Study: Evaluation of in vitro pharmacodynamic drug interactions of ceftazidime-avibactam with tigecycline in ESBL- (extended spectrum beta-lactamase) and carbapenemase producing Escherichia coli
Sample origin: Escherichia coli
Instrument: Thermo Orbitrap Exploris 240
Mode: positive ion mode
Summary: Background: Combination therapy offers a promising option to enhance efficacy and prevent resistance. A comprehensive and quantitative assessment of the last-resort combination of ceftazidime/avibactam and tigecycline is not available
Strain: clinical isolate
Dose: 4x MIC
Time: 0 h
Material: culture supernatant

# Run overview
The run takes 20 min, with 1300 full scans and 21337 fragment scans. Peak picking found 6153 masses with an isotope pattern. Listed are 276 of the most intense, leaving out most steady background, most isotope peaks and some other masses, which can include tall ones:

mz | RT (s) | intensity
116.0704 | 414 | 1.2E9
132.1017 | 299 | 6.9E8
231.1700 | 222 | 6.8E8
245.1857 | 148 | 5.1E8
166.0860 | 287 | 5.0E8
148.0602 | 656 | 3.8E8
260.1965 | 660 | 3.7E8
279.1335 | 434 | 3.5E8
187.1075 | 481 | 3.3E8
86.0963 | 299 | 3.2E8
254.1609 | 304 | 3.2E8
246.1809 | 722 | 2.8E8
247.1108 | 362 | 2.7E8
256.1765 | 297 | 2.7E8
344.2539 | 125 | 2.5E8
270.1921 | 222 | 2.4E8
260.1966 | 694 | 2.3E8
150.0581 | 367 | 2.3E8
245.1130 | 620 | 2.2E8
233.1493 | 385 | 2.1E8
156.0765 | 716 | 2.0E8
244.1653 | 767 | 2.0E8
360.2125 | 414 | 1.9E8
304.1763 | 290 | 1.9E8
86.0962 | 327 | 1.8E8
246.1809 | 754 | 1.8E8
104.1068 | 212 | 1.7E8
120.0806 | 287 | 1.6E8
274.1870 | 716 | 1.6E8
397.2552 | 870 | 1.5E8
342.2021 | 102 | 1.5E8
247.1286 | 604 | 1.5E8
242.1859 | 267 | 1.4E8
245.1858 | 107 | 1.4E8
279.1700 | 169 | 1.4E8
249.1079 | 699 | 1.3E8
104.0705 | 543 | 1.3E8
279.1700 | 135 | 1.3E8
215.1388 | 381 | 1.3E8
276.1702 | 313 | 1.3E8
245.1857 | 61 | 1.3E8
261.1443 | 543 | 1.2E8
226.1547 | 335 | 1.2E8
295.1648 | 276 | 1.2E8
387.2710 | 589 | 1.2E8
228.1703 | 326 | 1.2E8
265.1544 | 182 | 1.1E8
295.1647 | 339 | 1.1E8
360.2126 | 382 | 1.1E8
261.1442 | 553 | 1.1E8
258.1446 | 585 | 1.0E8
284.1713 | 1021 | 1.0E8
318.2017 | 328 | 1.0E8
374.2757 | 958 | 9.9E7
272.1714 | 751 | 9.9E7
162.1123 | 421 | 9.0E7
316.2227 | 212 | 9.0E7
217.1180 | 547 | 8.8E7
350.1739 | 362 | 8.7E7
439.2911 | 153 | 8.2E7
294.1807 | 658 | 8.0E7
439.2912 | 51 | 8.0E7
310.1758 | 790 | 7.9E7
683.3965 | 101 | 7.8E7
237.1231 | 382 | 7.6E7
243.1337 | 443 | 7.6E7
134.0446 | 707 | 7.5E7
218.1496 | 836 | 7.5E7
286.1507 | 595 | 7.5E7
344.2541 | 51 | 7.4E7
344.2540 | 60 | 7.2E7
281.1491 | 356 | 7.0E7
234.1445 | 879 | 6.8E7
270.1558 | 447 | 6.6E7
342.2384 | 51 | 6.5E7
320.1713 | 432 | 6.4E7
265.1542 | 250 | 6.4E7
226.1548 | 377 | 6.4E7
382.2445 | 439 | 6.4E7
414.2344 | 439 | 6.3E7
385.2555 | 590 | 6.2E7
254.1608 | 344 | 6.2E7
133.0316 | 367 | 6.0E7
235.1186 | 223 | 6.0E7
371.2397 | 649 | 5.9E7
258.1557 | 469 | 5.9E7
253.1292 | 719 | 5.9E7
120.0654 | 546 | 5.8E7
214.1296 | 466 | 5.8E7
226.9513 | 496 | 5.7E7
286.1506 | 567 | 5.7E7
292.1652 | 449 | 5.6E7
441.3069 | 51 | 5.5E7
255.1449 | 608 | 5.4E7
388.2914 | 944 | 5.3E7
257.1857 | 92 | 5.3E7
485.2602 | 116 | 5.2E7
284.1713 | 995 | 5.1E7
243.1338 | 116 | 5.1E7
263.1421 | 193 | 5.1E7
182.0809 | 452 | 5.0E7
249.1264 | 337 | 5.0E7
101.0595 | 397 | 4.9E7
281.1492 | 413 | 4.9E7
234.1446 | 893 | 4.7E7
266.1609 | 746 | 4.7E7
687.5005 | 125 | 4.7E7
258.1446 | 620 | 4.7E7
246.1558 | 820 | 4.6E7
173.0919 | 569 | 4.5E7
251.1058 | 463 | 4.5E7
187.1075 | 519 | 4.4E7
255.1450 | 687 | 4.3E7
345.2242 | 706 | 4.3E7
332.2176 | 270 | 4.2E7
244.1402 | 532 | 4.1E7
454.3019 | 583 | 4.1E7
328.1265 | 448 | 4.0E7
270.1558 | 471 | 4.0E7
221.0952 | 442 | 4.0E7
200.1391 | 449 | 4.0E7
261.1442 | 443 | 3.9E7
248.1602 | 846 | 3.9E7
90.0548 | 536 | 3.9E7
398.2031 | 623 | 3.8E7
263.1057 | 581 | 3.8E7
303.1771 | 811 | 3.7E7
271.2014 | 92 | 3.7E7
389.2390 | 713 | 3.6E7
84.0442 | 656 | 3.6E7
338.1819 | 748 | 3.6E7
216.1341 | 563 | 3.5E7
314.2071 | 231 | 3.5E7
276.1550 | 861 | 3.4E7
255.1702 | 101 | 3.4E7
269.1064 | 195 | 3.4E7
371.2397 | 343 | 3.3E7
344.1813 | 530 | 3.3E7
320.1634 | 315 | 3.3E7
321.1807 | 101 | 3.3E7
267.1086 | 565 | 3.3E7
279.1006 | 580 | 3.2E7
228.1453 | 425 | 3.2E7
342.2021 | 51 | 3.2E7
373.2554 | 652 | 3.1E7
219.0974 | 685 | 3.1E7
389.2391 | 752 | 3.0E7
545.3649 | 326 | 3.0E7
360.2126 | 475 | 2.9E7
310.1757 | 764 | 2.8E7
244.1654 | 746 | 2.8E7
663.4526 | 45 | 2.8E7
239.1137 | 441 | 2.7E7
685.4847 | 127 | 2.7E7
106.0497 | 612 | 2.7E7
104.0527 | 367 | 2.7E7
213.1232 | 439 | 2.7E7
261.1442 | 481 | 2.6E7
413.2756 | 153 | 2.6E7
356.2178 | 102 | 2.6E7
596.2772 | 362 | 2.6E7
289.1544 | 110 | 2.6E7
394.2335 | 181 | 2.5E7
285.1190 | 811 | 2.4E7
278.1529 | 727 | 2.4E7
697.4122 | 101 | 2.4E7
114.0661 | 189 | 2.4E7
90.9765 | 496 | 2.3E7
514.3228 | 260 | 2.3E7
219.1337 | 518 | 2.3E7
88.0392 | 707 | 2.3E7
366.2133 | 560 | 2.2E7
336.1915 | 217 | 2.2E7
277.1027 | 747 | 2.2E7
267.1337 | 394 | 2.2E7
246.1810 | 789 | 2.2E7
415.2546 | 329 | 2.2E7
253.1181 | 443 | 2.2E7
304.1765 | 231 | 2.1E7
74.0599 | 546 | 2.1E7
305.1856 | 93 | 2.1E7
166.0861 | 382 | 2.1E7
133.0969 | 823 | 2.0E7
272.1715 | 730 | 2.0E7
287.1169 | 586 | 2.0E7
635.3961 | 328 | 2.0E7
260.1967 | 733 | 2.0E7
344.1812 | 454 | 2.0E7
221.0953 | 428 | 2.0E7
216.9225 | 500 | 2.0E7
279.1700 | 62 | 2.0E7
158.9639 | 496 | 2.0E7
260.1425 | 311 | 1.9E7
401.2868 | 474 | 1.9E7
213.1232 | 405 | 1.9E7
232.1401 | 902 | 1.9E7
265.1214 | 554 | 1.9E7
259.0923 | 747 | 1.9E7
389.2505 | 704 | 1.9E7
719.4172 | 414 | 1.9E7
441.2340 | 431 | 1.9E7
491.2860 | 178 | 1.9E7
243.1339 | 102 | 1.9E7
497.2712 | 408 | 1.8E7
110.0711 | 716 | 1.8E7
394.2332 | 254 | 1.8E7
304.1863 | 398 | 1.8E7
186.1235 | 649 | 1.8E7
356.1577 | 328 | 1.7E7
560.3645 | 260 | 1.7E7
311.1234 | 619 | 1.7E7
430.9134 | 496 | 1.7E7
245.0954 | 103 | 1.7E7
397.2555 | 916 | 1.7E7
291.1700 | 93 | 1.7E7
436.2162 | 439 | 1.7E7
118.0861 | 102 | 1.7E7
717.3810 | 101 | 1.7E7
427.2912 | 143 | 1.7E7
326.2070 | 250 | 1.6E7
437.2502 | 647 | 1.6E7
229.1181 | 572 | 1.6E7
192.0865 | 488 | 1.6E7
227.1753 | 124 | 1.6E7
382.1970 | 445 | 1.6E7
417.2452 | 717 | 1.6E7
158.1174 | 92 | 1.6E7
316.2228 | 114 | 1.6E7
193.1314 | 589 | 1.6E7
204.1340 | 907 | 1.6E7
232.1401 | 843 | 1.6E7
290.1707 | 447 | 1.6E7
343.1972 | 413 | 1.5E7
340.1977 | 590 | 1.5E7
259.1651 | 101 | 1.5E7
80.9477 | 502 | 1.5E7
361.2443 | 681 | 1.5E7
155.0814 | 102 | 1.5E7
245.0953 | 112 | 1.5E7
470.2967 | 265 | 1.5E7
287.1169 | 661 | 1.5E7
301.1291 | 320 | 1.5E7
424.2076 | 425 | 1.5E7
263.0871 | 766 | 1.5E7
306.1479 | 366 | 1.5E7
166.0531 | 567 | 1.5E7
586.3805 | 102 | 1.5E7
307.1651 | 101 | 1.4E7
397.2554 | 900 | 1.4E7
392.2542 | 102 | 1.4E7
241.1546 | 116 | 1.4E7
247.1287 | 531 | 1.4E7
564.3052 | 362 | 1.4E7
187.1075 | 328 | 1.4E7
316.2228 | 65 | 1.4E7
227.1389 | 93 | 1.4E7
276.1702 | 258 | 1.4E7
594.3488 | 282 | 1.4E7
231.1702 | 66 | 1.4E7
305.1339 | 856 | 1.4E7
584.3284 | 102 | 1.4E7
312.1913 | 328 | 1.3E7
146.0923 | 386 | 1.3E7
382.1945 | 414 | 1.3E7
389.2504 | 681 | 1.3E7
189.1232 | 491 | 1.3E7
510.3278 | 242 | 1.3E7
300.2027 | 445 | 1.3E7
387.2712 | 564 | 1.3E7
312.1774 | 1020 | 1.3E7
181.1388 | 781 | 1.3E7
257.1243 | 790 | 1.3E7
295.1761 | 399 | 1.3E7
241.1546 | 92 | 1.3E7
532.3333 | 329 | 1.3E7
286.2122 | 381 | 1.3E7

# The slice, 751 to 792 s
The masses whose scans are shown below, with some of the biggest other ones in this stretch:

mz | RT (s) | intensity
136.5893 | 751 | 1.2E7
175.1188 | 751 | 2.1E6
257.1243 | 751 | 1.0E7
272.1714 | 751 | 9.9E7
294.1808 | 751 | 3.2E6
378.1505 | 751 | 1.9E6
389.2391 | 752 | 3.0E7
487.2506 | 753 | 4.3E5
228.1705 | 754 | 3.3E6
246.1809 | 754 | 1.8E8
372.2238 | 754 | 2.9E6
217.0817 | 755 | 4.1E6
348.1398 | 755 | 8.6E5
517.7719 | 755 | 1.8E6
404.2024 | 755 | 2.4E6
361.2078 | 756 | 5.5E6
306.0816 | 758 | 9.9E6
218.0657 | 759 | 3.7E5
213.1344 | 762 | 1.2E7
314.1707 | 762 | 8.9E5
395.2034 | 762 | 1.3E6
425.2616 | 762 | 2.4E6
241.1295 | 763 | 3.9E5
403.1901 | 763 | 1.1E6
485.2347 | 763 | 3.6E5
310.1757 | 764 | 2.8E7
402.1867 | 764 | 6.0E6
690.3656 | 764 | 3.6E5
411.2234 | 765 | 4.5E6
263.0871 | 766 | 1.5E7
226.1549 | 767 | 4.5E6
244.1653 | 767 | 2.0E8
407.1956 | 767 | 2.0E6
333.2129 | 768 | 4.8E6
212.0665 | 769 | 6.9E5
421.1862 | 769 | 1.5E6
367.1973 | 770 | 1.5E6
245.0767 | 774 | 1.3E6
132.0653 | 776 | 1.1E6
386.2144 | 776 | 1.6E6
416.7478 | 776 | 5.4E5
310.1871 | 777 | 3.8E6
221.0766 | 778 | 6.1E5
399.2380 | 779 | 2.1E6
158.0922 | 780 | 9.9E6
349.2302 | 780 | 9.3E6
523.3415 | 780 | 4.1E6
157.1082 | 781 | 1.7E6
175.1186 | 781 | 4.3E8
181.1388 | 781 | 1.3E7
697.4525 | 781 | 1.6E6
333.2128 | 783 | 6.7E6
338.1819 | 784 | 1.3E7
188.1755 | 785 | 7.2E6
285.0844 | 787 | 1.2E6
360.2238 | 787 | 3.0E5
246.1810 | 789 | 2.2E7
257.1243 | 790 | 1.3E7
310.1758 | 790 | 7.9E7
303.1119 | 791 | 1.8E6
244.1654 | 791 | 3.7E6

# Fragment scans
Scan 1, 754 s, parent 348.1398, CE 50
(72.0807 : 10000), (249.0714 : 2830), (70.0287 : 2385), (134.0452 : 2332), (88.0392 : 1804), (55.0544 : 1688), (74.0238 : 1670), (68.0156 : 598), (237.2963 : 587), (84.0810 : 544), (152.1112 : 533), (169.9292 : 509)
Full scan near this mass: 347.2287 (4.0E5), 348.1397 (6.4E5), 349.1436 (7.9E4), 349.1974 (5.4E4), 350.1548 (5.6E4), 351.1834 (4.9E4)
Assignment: Ion C13H22N3O8+, likely [M+H]+ of C13H21N3O8; structure open. Confidence 1.00.
Peak formulas, by exact mass:
- 55.0544 C4H7+
- 70.0287 C3H4NO+
- 72.0807 C4H10N+
- 74.0238 C2H4NO2+
- 84.0810 C5H10N+
- 88.0392 C3H6NO2+
- 134.0452 C4H8NO4+
- 249.0714 C8H13N2O7+

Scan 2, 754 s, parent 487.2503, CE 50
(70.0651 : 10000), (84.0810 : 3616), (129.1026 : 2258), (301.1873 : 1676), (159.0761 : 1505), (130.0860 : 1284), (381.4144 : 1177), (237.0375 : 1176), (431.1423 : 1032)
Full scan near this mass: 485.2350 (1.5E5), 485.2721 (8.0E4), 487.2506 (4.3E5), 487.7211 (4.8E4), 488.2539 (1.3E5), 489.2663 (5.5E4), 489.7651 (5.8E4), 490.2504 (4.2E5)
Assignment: Ion C20H35N6O8+, likely [M+H]+ of C20H34N6O8; structure open. This scan alone may not settle the call. Confidence 0.93.
Ranked candidates for C20H34N6O8 [M+H]+:
- 0.19 CC(NC(=O)C(N)CC(=O)O)C(=O)NCC(=O)N1CCCC1C(=O)NC(CCCCN)C(=O)O (in silico)
- 0.81 other
Peak formulas, by exact mass:
- 70.0651 C4H8N+
- 84.0810 C5H10N+
- 129.1026 C6H13N2O+
- 130.0860 C6H12NO2+
- 159.0761 C6H11N2O3+
- 237.0375 C9H7N3O5+•
- 301.1873 C13H25N4O4+

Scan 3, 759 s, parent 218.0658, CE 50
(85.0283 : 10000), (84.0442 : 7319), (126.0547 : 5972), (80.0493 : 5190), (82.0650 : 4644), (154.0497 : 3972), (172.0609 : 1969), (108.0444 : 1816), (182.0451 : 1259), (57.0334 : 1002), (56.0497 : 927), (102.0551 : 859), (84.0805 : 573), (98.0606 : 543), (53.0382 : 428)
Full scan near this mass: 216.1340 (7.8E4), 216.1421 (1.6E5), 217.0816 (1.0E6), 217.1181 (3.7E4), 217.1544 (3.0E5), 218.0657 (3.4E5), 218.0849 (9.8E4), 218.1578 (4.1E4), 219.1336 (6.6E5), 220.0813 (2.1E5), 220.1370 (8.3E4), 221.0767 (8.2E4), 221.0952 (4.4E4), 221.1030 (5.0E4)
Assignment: Composition C8H12NO6+; not identified further. Confidence 1.00. Likely class: Carboxylic acids and derivatives.
Peak formulas, by exact mass:
- 53.0382 C4H5+
- 56.0497 C3H6N+
- 57.0334 C3H5O+
- 80.0493 C5H6N+
- 82.0650 C5H8N+
- 84.0442 C4H6NO+
- 84.0805 C5H10N+
- 85.0283 C4H5O2+
- 98.0606 C5H8NO+
- 102.0551 C4H8NO2+
- 108.0444 C6H6NO+
- 126.0547 C6H8NO2+
- 154.0497 C7H8NO3+
- 172.0609 C7H10NO4+
- 182.0451 C8H8NO4+

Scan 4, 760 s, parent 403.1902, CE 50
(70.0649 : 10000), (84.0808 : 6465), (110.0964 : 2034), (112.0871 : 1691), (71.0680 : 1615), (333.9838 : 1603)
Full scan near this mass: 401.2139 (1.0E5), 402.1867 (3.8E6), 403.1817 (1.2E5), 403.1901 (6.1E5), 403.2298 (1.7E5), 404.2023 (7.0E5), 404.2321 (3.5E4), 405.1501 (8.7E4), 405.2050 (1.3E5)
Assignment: Small ions: 112.0871 C5H10N3+, 110.0964 C7H12N+, 84.0808 C5H10N+, 70.0649 C4H8N+. Tentative formulas, best first: C13H28N6NaO7+ 0.09. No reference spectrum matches.

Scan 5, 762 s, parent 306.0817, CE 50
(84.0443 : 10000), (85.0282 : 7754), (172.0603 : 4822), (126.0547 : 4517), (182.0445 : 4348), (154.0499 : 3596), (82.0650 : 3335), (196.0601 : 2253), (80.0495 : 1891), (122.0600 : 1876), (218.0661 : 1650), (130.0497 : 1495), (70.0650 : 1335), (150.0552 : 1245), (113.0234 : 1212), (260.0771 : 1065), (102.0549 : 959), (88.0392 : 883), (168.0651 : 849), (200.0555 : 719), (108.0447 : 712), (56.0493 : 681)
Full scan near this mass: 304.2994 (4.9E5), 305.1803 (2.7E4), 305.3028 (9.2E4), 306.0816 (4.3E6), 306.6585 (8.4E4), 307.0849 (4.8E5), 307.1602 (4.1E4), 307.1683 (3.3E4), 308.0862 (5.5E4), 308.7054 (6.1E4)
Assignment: Ion C11H16NO9+, likely [M+H]+ of C11H15NO9; structure open. Confidence 0.99. Likely class: Carboxylic acids and derivatives.
Peak formulas, by exact mass:
- 56.0493 C3H6N+
- 70.0650 C4H8N+
- 80.0495 C5H6N+
- 82.0650 C5H8N+
- 84.0443 C4H6NO+
- 85.0282 C4H5O2+
- 88.0392 C3H6NO2+
- 102.0549 C4H8NO2+
- 108.0447 C6H6NO+
- 113.0234 C5H5O3+
- 122.0600 C7H8NO+
- 126.0547 C6H8NO2+
- 130.0497 C5H8NO3+
- 150.0552 C8H8NO2+
- 154.0499 C7H8NO3+
- 168.0651 C8H10NO3+
- 172.0603 C7H10NO4+
- 182.0445 C8H8NO4+
- 196.0601 C9H10NO4+
- 200.0555 C8H10NO5+
- 218.0661 C8H12NO6+
- 260.0771 C10H14NO7+

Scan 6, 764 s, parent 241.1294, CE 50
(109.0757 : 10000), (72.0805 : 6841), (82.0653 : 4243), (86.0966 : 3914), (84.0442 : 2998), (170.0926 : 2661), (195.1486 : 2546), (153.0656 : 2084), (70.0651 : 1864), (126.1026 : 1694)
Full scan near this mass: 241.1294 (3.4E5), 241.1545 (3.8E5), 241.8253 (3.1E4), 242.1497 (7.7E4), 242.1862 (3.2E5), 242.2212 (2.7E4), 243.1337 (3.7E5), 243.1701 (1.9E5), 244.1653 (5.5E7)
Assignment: Ion C10H17N4O3+, likely [M+H]+ of C10H16N4O3; structure open. Confidence 0.99.
Peak formulas, by exact mass:
- 70.0651 C4H8N+
- 72.0805 C4H10N+
- 82.0653 C5H8N+
- 84.0442 C4H6NO+
- 86.0966 C5H12N+
- 109.0757 C6H9N2+
- 126.1026 C6H12N3+
- 153.0656 C7H9N2O2+
- 170.0926 C7H12N3O2+

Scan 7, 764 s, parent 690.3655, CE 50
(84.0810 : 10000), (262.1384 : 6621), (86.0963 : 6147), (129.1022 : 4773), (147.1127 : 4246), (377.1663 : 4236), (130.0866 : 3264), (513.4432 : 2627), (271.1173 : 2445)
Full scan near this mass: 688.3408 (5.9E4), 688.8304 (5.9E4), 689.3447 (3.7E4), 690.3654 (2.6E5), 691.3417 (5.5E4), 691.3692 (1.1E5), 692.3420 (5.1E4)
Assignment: Ion C29H52N7O12+, likely [M+H]+ of C29H51N7O12; structure open. Confidence 0.97.
Peak formulas, by exact mass:
- 84.0810 C5H10N+
- 86.0963 C5H12N+
- 129.1022 C6H13N2O+
- 130.0866 C6H12NO2+
- 147.1127 C6H15N2O2+
- 271.1173 C13H19O6+
- 377.1663 C14H25N4O8+

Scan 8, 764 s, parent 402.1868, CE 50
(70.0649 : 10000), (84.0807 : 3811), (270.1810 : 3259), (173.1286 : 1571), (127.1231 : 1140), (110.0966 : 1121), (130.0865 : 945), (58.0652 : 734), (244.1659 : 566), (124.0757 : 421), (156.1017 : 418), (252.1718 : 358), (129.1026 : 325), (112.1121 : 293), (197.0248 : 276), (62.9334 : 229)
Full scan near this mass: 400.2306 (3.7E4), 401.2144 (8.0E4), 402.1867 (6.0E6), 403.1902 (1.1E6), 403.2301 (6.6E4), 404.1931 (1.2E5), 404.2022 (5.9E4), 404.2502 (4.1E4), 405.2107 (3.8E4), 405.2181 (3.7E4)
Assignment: Best formula C17H27N3O8 as [M+H]+; not identified further.
Peak formulas, by exact mass:
- 58.0652 C3H8N+
- 70.0649 C4H8N+
- 84.0807 C5H10N+
- 110.0966 C7H12N+
- 124.0757 C7H10NO+
- 127.1231 C7H15N2+
- 130.0865 C6H12NO2+
- 156.1017 C8H14NO2+
- 173.1286 C8H17N2O2+
- 244.1659 C11H22N3O3+
- 270.1810 C13H24N3O3+

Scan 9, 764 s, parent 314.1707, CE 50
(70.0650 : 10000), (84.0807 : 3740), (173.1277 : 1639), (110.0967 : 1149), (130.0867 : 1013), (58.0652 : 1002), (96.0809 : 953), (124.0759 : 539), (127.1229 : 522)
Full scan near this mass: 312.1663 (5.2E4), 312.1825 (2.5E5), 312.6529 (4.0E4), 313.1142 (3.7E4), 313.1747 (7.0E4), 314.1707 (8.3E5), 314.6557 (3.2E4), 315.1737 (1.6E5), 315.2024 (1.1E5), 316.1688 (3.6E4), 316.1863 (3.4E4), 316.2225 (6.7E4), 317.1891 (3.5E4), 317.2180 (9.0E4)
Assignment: Ion C14H24N3O5+, likely [M+H]+ of C14H23N3O5; structure open. Confidence 0.77. Likely class: Carboxylic acids and derivatives.
Peak formulas, by exact mass:
- 58.0652 C3H8N+
- 70.0650 C4H8N+
- 84.0807 C5H10N+
- 96.0809 C6H10N+
- 110.0967 C7H12N+
- 124.0759 C7H10NO+
- 127.1229 C7H15N2+
- 130.0867 C6H12NO2+
- 173.1277 C8H17N2O2+

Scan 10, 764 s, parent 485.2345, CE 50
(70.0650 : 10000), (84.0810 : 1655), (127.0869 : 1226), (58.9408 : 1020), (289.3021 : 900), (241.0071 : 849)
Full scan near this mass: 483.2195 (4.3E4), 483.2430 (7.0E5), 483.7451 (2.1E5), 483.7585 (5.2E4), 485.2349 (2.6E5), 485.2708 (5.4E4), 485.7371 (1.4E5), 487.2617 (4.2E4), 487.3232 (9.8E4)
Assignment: Tentative composition C20H33N6O8+. Confidence 0.68.
Peak formulas, by exact mass:
- 70.0650 C4H8N+
- 84.0810 C5H10N+
- 127.0869 C6H11N2O+

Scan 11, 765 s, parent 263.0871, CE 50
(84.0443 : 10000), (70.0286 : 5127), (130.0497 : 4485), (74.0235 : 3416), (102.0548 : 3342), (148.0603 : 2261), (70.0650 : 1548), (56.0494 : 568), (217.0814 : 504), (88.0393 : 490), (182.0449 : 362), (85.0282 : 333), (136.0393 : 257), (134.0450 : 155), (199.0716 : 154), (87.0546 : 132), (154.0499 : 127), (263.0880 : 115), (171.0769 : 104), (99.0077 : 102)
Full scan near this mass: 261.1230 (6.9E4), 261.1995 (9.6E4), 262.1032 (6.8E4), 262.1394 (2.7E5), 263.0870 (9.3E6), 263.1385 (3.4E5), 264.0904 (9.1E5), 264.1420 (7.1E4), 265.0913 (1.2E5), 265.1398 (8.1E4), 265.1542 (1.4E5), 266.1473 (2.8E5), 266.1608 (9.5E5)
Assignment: Ion C9H15N2O7+, likely [M+H]+ of C9H14N2O7; structure open. Confidence 1.00.
Ranked candidates for C9H14N2O7 [M+H]+:
- 0.25 beta-Asp-Glu, NC(CC(=O)NC(CCC(=O)O)C(=O)O)C(=O)O
- 0.07 Glutamylaspartate, NC(CCC(=O)NC(CC(=O)O)C(=O)O)C(=O)O
- 0.05 Asp-Glu, NC(CC(=O)O)C(=O)NC(CCC(=O)O)C(=O)O
- 0.03 NC(CCC(=O)O)C(=O)NC(CC(=O)O)C(=O)O
- 0.60 other
Peak formulas, by exact mass:
- 56.0494 C3H6N+
- 70.0286 C3H4NO+
- 70.0650 C4H8N+
- 74.0235 C2H4NO2+
- 84.0443 C4H6NO+
- 88.0393 C3H6NO2+
- 102.0548 C4H8NO2+
- 130.0497 C5H8NO3+
- 148.0603 C5H10NO4+
- 217.0814 C8H13N2O5+
- 263.0880 precursor

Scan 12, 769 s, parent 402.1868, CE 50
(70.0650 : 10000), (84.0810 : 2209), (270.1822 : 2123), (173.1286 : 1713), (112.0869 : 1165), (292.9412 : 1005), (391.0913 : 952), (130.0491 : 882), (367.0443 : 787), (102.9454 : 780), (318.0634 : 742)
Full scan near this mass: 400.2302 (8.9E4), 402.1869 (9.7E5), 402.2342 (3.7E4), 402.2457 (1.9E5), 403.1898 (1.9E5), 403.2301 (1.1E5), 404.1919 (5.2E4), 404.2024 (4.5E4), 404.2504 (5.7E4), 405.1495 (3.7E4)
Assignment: Tentative formulas, best first: C17H28N3O8+ 0.58. If right, neutral C17H27N3O8, [M+H]+. If C17H28N3O8+: fragments: 173.1286 C8H17N2O2+, 130.0491 C5H8NO3+, 112.0869 C5H10N3+, 84.0810 C5H10N+, 70.0650 C4H8N+. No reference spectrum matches.

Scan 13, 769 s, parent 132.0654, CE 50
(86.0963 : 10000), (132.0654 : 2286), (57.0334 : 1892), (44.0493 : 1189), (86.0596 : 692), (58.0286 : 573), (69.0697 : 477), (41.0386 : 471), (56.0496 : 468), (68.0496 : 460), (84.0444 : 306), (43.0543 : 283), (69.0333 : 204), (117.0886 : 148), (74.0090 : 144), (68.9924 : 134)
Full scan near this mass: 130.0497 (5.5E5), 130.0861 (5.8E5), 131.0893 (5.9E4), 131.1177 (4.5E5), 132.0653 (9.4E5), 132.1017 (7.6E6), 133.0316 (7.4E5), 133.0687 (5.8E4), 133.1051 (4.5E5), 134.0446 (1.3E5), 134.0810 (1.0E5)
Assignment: Composition C5H10NO3+; not identified further. Much of the strong signal is not assigned to this ion. The spectrum may be mixed.

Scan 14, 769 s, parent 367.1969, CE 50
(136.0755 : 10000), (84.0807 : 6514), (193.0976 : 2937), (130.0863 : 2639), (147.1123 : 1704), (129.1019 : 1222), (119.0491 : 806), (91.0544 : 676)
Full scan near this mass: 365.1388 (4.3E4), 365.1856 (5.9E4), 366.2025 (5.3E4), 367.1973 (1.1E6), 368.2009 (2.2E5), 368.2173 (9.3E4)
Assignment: Ion C17H27N4O5+, likely [M+H]+ of C17H26N4O5; structure open. Confidence 1.00. Likely class: Polypeptides.
Ranked candidates for C17H26N4O5 [M+H]+:
- 0.48 Gly-Tyr-Lys, NCCCCC(NC(=O)C(Cc1ccc(O)cc1)NC(=O)CN)C(=O)O
- 0.05 tyrosylglycyllysine, NCCCCC(NC(=O)CNC(=O)C(N)Cc1ccc(O)cc1)C(=O)O
- 0.47 other
Peak formulas, by exact mass:
- 84.0807 C5H10N+
- 91.0544 C7H7+
- 119.0491 C8H7O+
- 129.1019 C6H13N2O+
- 130.0863 C6H12NO2+
- 136.0755 C8H10NO+
- 147.1123 C6H15N2O2+
- 193.0976 C10H13N2O2+

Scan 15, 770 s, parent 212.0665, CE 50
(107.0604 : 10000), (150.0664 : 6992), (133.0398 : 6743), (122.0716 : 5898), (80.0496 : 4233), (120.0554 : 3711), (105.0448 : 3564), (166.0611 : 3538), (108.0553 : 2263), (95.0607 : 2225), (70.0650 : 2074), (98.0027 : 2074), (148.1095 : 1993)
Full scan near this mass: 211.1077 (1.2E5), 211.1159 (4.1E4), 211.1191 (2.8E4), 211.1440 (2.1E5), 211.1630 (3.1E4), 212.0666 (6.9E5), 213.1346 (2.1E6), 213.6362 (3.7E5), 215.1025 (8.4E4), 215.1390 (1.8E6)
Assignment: Ion C8H10N3O4+, likely [M+H]+ of C8H9N3O4; structure open. Confidence 0.87.
Ranked candidates for C8H9N3O4 [M+H]+:
- 0.23 O=C(O)C1Cc2[nH]cnc2C(C(=O)O)N1
- 0.03 O=C(O)C1Cc2nc[nH]c2CN1C(=O)O
- 0.74 other
Peak formulas, by exact mass:
- 70.0650 C4H8N+
- 80.0496 C5H6N+
- 95.0607 C5H7N2+
- 105.0448 C6H5N2+
- 107.0604 C6H7N2+
- 108.0553 C5H6N3+
- 120.0554 C6H6N3+
- 122.0716 C6H8N3+
- 133.0398 C7H5N2O+
- 150.0664 C7H8N3O+
- 166.0611 C7H8N3O2+

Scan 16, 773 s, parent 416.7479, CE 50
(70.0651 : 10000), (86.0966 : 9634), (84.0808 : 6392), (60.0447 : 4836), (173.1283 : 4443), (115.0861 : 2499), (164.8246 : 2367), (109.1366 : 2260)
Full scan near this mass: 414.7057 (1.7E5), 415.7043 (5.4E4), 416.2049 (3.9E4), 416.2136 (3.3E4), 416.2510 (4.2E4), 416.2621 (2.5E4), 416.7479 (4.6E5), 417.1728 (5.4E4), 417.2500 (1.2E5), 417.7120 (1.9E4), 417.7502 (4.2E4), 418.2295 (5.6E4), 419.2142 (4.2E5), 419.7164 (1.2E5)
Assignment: Small ions: 173.1283 C8H17N2O2+, 115.0861 C5H11N2O+, 86.0966 C5H12N+, 84.0808 C5H10N+, 70.0651 C4H8N+, 60.0447 C2H6NO+. No confident formula. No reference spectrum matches.

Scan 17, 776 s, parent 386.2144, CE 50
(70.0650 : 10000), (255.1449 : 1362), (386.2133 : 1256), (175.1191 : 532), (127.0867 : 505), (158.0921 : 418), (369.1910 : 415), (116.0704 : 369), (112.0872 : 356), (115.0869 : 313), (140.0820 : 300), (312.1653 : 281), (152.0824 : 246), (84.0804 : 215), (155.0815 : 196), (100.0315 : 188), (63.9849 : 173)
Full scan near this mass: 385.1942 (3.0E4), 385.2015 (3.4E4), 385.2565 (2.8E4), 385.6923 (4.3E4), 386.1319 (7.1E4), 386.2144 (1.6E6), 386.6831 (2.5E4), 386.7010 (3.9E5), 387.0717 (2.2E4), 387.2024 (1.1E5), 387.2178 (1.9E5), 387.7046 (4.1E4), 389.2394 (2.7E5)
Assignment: Ion C15H28N7O5+, likely [M+H]+ of C15H27N7O5; structure open. Confidence 0.98. Likely class: Polypeptides.
Ranked candidates for C15H27N7O5 [M+H]+:
- 0.13 NCC(=O)NCC(=O)N1CCCC1C(=O)NC(CCCN=C(N)N)C(=O)O
- 0.87 other
Peak formulas, by exact mass:
- 70.0650 C4H8N+
- 127.0867 C6H11N2O+
- 158.0921 C6H12N3O2+
- 175.1191 C6H15N4O2+
- 255.1449 C11H19N4O3+
- 386.2133 precursor

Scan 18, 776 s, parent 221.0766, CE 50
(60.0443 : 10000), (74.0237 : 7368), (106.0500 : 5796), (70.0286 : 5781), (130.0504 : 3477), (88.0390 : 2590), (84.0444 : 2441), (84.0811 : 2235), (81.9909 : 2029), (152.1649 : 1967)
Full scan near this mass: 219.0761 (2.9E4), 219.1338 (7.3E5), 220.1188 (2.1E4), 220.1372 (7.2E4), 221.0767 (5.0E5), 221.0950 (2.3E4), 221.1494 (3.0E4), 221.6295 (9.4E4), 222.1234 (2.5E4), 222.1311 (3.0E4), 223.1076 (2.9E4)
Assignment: Ion C7H13N2O6+, likely [M+H]+ of C7H12N2O6; structure open. Confidence 1.00. Likely class: Carboxylic acids and derivatives.
Ranked candidates for C7H12N2O6 [M+H]+:
- 0.43 beta-Aspartylserine, NC(CC(=O)NC(CO)C(=O)O)C(=O)O
- 0.57 other
Peak formulas, by exact mass:
- 60.0443 C2H6NO+
- 70.0286 C3H4NO+
- 74.0237 C2H4NO2+
- 84.0444 C4H6NO+
- 84.0811 C5H10N+
- 88.0390 C3H6NO2+
- 106.0500 C3H8NO3+
- 130.0504 C5H8NO3+

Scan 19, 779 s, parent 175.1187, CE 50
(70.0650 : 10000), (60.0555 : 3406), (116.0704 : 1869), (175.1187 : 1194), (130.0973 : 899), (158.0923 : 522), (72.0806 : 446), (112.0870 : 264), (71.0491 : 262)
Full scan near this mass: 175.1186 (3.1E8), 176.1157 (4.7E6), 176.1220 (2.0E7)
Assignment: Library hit: Arginine; C6H14N4O2; [M+H]+; C(=N)(N)NCCCC(N)C(=O)O. No standard was run, so an isomer is possible. (Organic acids and derivatives > Carboxylic acids and derivatives).
Peak formulas, by exact mass:
- 70.0650 C4H8N+
- 71.0491 C4H7O+
- 72.0806 C4H10N+
- 112.0870 C5H10N3+
- 116.0704 C5H10NO2+ (piece *CCCC(N)C(=O)O)
- 130.0973 C5H12N3O+
- 158.0923 C6H12N3O2+
- 175.1187 precursor

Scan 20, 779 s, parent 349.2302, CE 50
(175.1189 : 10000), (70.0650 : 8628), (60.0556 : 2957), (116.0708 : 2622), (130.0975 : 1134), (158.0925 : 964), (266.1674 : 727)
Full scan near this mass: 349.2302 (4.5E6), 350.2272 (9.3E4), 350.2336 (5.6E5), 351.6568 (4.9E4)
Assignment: Comes out with scan 19, and the two masses fit one molecule, C6H14N4O2, as [M+H]+ there and [2M+H]+ here. The ion is then C12H29N8O4+.
Peak formulas, by exact mass:
- 70.0650 C4H8N+
- 116.0708 C5H10NO2+
- 130.0975 C5H12N3O+
- 158.0925 C6H12N3O2+
- 175.1189 C6H15N4O2+

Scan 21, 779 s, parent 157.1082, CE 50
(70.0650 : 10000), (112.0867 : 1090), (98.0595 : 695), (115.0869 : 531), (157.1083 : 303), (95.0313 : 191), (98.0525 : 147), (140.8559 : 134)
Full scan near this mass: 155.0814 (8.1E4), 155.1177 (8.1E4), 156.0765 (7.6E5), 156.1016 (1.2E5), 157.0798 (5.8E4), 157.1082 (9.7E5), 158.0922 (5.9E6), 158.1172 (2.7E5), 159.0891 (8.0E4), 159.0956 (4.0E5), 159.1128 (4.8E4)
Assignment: Composition C6H13N4O+; not identified further. Confidence 1.00. Likely class: Carboxylic acids and derivatives.
Peak formulas, by exact mass:
- 70.0650 C4H8N+
- 98.0595 C5H8NO+
- 112.0867 C5H10N3+
- 115.0869 C5H11N2O+
- 157.1083 precursor

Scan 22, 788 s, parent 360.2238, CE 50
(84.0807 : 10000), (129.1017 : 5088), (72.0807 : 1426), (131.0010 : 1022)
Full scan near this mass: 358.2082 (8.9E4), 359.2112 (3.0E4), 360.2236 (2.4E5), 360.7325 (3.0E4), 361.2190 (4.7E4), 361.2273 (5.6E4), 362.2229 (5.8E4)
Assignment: Ion C15H30N5O5+, likely [M+H]+ of C15H29N5O5; structure open. Confidence 0.99.
Peak formulas, by exact mass:
- 72.0807 C4H10N+
- 84.0807 C5H10N+
- 129.1017 C6H13N2O+

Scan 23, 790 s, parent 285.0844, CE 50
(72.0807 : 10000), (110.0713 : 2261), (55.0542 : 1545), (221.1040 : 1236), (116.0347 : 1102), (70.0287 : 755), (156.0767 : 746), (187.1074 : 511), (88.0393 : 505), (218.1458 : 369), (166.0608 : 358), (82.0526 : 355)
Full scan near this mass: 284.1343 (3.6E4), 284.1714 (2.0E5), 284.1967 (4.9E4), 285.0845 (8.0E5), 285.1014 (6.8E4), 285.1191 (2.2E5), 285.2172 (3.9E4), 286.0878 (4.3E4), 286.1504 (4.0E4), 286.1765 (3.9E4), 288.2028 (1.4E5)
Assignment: Ion C8H18N2O7P+, likely [M+H]+ of C8H17N2O7P; structure open. Confidence 0.97. Likely class: Carboxylic acids and derivatives.
Ranked candidates for C8H17N2O7P [M+H]+:
- 0.22 CC(C)C(N)C(=O)NC(COP(=O)(O)O)C(=O)O (in silico)
- 0.78 other
Peak formulas, by exact mass:
- 55.0542 C4H7+
- 70.0287 C3H4NO+
- 72.0807 C4H10N+
- 88.0393 C3H6NO2+
- 116.0347 C4H6NO3+
- 187.1074 C8H15N2O3+

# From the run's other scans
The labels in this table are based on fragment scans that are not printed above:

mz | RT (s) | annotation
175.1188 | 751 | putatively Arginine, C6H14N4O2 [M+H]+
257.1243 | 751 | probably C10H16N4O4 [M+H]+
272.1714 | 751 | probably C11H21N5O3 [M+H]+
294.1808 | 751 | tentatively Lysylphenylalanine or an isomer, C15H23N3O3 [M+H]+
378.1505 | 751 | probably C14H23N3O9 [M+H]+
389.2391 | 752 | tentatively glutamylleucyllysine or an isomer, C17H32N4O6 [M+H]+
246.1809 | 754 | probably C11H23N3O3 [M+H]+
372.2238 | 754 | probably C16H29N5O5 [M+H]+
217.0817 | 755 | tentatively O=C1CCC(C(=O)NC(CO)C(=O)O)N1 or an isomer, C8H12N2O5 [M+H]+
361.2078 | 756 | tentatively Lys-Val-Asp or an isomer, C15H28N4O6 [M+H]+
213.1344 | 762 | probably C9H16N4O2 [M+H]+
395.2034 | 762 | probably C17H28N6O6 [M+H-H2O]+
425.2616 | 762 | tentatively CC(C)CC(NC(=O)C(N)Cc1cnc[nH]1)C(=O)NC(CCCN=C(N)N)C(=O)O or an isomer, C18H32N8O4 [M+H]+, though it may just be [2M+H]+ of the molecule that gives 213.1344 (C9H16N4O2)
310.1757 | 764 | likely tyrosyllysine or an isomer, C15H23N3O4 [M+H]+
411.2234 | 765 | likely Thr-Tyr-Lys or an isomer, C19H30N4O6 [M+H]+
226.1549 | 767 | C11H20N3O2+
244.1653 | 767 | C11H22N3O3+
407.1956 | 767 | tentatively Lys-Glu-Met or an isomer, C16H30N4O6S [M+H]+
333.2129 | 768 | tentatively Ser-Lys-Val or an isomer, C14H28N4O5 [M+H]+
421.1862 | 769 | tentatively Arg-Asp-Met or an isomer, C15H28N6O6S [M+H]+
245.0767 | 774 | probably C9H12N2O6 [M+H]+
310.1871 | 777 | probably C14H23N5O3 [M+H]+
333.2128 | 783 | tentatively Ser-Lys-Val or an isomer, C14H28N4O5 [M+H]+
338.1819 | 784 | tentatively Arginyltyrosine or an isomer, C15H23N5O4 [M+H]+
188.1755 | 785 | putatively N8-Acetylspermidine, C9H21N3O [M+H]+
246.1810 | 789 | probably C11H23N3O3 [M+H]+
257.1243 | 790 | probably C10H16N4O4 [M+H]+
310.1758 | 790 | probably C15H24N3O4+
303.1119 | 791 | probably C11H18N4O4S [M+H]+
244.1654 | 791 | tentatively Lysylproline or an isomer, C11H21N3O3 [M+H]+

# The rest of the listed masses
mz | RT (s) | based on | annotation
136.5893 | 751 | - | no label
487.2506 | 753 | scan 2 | probably C20H34N6O8 [M+H]+
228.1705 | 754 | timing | probably [M+H-H2O]+ of the molecule that gives 246.1809 (C11H23N3O3)
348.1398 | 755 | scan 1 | probably C13H21N3O8 [M+H]+
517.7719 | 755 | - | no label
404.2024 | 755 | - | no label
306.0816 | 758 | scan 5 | probably C11H15NO9 [M+H]+
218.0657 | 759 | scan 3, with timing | C8H12NO6+, probably an in-source fragment of the molecule that gives 306.0816 (C11H15NO9)
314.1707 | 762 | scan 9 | probably C14H23N3O5 [M+H]+
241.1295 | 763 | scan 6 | probably C10H16N4O3 [M+H]+
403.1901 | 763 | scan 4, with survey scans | probably an isotope peak of 402.1867
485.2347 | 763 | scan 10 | tentatively C20H33N6O8+
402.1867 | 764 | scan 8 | probably C17H27N3O8 [M+H]+
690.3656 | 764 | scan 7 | probably C29H51N7O12 [M+H]+
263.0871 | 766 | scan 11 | probably C9H14N2O7 [M+H]+
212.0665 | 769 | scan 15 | probably C8H9N3O4 [M+H]+
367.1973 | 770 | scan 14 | probably C17H26N4O5 [M+H]+
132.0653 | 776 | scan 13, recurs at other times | probably C5H10NO3+ (the spectrum may be mixed) (perhaps background, or a peak's tail)
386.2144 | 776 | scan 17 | probably C15H27N7O5 [M+H]+
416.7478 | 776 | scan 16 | no label
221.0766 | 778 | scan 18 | probably C7H12N2O6 [M+H]+
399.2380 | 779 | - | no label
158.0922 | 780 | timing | probably [M+H-NH3]+ of the molecule that gives 175.1186 (putatively Arginine)
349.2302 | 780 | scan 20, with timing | probably [2M+H]+ of the molecule that gives 175.1186 (putatively Arginine)
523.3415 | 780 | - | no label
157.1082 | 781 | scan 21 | C6H13N4O+
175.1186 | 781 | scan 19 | putatively Arginine, C6H14N4O2 [M+H]+
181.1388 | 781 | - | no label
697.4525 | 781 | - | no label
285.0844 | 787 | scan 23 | probably C8H17N2O7P [M+H]+
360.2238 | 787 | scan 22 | probably C15H29N5O5 [M+H]+

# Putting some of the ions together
- At 754 s, 2 masses probably come from one molecule, C11H23N3O3: 246.1809 [M+H]+ and 228.1705 [M+H-H2O]+.
- At 758 s, 2 masses probably come from one molecule, C11H15NO9: 306.0816 [M+H]+ and 218.0657 fragment.
- At 781 s, 3 masses probably come from one molecule, putatively Arginine (C6H14N4O2): 175.1186 [M+H]+, 349.2302 [2M+H]+ and 158.0922 [M+H-NH3]+.